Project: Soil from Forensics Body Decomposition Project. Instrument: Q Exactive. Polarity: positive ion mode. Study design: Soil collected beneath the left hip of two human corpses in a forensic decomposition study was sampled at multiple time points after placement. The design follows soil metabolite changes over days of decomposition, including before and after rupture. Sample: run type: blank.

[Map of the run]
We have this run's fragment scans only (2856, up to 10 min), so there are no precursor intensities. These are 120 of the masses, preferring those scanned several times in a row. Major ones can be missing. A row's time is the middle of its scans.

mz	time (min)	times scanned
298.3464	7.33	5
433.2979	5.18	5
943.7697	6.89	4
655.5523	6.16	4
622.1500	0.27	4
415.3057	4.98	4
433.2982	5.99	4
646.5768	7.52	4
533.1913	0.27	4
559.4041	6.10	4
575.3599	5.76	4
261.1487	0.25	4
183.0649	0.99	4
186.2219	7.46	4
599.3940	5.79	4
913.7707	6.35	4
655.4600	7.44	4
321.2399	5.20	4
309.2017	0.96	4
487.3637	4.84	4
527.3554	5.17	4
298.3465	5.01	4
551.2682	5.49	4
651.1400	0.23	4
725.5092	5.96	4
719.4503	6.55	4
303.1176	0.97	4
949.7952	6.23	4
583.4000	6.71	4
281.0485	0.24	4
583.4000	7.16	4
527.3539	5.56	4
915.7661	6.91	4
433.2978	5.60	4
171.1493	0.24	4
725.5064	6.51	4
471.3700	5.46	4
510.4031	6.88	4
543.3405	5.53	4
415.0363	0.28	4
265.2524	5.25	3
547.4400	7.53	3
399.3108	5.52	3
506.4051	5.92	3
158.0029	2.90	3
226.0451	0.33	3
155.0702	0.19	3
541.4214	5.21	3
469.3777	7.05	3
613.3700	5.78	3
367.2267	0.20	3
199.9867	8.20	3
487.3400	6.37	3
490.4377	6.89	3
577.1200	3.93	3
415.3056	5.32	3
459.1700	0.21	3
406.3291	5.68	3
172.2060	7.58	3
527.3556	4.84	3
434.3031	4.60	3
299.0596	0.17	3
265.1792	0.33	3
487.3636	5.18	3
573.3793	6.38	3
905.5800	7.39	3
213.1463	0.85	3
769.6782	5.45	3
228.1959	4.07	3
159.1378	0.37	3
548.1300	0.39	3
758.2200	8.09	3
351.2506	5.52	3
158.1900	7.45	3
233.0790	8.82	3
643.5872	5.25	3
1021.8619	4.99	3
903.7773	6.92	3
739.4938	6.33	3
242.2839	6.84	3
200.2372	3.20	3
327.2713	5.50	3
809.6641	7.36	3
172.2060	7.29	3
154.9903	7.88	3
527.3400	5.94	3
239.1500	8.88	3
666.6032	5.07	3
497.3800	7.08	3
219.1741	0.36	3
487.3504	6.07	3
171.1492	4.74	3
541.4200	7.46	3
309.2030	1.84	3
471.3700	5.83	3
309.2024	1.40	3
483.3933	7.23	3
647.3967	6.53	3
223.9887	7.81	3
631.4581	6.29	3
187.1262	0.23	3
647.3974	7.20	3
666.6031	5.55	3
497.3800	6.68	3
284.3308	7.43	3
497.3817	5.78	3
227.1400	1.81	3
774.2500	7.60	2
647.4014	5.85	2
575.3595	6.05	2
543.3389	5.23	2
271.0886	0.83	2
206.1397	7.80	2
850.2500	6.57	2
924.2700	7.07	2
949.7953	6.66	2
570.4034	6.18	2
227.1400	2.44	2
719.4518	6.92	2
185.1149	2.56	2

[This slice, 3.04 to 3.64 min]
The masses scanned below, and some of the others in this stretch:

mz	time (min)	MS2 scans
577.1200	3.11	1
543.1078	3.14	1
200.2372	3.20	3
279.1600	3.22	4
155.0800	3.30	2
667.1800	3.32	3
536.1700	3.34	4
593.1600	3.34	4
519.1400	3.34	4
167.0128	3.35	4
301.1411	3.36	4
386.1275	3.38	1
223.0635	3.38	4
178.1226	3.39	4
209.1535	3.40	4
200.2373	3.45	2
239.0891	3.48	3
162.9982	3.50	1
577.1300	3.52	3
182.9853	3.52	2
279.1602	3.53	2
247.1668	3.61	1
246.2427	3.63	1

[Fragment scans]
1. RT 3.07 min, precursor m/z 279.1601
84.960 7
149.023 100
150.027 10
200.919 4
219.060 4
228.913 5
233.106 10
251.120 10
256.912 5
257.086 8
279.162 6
Ion formula C16H23O4+; adduct and structure open. Estimated probability 0.92.
Peak assignments:
- m/z 279.162 C16H23O4+ precursor
- m/z 149.023 C8H5O3+
Possible structures for C16H22O4 [M+H]+ (probability):
- Diisobutyl phthalate, CC(C)COC(=O)c1ccccc1C(=O)OCC(C)C 0.09
- Dibutyl phthalate, CCCCOC(=O)c1ccccc1C(=O)OCCCC 0.04
- none of these 0.87

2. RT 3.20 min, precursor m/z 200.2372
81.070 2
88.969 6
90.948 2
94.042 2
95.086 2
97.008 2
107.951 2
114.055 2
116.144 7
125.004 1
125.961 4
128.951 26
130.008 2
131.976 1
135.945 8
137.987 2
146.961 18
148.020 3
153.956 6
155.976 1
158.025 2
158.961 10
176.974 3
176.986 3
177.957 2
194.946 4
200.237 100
Reads as inorganic or metal-containing ion. Estimated probability 0.80.

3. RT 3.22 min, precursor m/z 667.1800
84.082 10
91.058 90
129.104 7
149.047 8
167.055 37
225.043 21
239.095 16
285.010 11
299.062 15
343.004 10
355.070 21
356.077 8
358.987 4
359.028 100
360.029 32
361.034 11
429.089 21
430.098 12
Reads as siloxane background ion. Estimated probability 0.95.

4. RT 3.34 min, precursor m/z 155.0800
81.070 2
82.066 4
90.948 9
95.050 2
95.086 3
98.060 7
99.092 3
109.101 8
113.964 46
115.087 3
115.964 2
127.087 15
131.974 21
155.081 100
Low-mass fragments fit 115.087 C5H11N2O+, 99.092 C5H11N2+, 98.060 C5H8NO+, 95.050 C6H7O+.

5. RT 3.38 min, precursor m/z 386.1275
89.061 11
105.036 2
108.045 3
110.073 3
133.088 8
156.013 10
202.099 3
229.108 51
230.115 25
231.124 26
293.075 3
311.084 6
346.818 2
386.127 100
C18H20N5O3S+; most likely C18H19N5O3S as [M+H]+. No structure assigned. Estimated probability 0.97.
Peak assignments:
- m/z 386.127 C18H20N5O3S+ precursor
- m/z 311.084 C15H13N5OS+•
- m/z 293.075 C17H13N2OS+ loss of CH7N3O2
- m/z 231.124 C12H15N4O+
- m/z 229.108 C12H13N4O+
- m/z 108.045 C6H6NO+
Possible structures for C18H19N5O3S [M+H]+ (probability):
- Nc1ccc(S(=O)(=O)Nc2nc3ccccc3nc2N2CCOCC2)cc1 0.11
- none of these 0.89

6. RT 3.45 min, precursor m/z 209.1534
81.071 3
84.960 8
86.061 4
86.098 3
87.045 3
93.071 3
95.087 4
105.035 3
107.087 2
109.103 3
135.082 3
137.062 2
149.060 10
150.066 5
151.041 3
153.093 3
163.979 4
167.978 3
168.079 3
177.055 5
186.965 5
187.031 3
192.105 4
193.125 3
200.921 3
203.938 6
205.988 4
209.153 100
No confident match or formula.

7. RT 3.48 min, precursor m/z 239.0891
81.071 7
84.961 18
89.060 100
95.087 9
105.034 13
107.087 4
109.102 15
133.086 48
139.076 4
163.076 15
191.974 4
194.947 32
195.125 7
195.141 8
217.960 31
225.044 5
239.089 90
Tentative composition C10H16NaO5+. The call may need more than this one scan. Estimated probability 0.72.
Peak assignments:
- m/z 239.089 C10H16NaO5+ precursor
- m/z 163.076 C10H11O2+
- m/z 139.076 C8H11O2+
- m/z 133.086 C6H13O3+
- m/z 109.102 C8H13+
- m/z 105.034 C7H5O+
- m/z 89.060 C4H9O2+
- m/z 81.071 C6H9+

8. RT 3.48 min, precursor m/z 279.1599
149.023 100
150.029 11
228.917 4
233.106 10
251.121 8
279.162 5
C16H23O4+; most likely C16H22O4 as [M+H]+. No structure assigned. Estimated probability 0.86.
Peak assignments:
- m/z 279.162 C16H23O4+ precursor
- m/z 149.023 C8H5O3+

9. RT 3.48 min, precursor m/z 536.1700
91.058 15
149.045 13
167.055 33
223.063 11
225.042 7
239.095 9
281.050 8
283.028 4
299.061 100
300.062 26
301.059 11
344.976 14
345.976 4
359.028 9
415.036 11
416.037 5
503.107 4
Reads as siloxane background ion. Estimated probability 0.95.

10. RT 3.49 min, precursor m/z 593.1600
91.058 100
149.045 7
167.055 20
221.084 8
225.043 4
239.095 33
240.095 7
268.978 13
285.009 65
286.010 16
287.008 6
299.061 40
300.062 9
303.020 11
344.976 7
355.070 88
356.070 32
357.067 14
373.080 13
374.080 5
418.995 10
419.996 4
Reads as siloxane background ion. Estimated probability 0.95.

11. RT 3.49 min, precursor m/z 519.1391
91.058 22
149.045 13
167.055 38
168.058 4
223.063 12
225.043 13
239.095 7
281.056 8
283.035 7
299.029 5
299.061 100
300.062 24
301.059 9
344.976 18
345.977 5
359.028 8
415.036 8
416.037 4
Reads as siloxane background ion. Estimated probability 0.95.

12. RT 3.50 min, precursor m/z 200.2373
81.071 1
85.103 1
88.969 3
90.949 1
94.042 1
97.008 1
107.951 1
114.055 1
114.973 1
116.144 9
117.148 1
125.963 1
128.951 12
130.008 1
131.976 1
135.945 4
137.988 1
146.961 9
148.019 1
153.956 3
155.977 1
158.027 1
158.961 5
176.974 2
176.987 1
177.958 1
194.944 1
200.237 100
Reads as inorganic or metal-containing ion. Estimated probability 0.80.

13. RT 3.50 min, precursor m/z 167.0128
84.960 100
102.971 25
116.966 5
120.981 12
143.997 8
Reads as inorganic or metal-containing ion. Estimated probability 0.80.

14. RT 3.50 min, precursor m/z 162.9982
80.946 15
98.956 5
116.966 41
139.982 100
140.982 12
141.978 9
Reads as inorganic or metal-containing ion. Estimated probability 0.80.

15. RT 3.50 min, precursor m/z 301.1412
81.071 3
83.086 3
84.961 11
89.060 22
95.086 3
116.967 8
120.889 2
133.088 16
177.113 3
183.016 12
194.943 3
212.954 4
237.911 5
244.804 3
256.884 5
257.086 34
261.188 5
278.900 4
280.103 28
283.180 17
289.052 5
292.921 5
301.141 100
Ion formula C16H22NaO4+; adduct and structure open. This ion alone may not settle the call.

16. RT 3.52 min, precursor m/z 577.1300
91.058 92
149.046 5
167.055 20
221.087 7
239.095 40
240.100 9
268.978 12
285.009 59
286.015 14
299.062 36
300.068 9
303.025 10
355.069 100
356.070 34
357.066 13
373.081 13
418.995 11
Reads as siloxane background ion. Estimated probability 0.95.

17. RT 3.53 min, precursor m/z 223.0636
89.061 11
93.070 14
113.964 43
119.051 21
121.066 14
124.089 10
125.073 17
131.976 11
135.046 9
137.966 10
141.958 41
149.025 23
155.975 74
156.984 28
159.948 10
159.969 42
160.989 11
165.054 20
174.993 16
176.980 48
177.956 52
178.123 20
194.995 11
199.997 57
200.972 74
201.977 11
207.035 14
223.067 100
Low-mass fragments fit 93.070 C7H9+.

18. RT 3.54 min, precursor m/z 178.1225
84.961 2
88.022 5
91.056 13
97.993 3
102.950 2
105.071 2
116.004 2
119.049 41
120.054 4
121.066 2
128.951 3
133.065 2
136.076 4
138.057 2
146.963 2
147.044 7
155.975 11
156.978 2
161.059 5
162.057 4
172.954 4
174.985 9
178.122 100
Ion formula C11H16NO+; adduct and structure open.

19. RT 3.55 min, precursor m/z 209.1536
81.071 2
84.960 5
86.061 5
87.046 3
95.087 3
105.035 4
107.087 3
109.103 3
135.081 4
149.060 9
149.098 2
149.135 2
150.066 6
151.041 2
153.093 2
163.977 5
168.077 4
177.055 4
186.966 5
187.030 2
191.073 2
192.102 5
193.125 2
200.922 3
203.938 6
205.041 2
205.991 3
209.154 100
Low-mass fragments fit 135.081 C9H11O+.

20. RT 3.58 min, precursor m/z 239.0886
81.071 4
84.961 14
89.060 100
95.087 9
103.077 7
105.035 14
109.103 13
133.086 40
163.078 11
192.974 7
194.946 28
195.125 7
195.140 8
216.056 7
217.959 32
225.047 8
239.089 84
Tentative composition C10H16NaO5+. The call may need more than this one scan. Estimated probability 0.67.
Peak assignments:
- m/z 239.089 C10H16NaO5+ precursor
- m/z 133.086 C6H13O3+
- m/z 89.060 C4H9O2+
- m/z 81.071 C6H9+

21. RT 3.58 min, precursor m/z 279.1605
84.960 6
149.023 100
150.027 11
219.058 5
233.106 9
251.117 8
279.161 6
C16H23O4+; most likely C16H22O4 as [M+H]+. No structure assigned. Estimated probability 0.75. Class: Benzene and substituted derivatives. A better scan would help confirm this.
Peak assignments:
- m/z 279.161 C16H23O4+ precursor
- m/z 149.023 C8H5O3+

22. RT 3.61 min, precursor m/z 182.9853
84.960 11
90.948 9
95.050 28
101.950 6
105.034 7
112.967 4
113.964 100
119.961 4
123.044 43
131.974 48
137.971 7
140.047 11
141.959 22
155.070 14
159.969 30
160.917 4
Reads as iron adduct ion (FeC5H7N2O2+). Estimated probability 0.78.

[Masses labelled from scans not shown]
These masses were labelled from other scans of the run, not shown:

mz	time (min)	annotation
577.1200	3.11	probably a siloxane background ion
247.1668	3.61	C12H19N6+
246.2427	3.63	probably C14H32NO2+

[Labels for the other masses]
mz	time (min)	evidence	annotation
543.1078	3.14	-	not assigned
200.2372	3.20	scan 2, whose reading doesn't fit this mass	not assigned
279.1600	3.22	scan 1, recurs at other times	C16H23O4+ (perhaps background, or a peak's tail)
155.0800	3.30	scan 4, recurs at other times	not assigned (perhaps background, or a peak's tail)
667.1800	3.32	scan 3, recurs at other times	probably a siloxane background ion (perhaps background, or a peak's tail)
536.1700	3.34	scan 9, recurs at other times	probably a siloxane background ion (perhaps background, or a peak's tail)
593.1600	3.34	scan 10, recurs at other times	probably a siloxane background ion (perhaps background, or a peak's tail)
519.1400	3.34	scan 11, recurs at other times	probably a siloxane background ion (perhaps background, or a peak's tail)
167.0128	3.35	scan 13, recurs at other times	probably an inorganic or metal-containing ion (perhaps background, or a peak's tail)
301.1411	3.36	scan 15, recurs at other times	probably C16H22NaO4+ (perhaps background, or a peak's tail)
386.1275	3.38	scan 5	probably C18H19N5O3S [M+H]+
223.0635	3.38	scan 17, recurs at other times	not assigned (perhaps background, or a peak's tail)
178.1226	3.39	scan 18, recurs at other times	probably C11H16NO+ (perhaps background, or a peak's tail)
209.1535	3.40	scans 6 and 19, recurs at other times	not assigned (perhaps background, or a peak's tail)
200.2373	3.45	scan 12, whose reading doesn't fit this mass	not assigned
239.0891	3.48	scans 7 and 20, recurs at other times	tentatively C10H16NaO5+ (perhaps background, or a peak's tail)
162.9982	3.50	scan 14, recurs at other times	probably an inorganic or metal-containing ion (perhaps background, or a peak's tail)
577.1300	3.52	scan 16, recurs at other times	probably a siloxane background ion (perhaps background, or a peak's tail)
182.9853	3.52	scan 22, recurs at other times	probably an iron adduct ion (perhaps background, or a peak's tail)
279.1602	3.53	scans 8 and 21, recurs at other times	probably C16H22O4 [M+H]+ (perhaps background, or a peak's tail)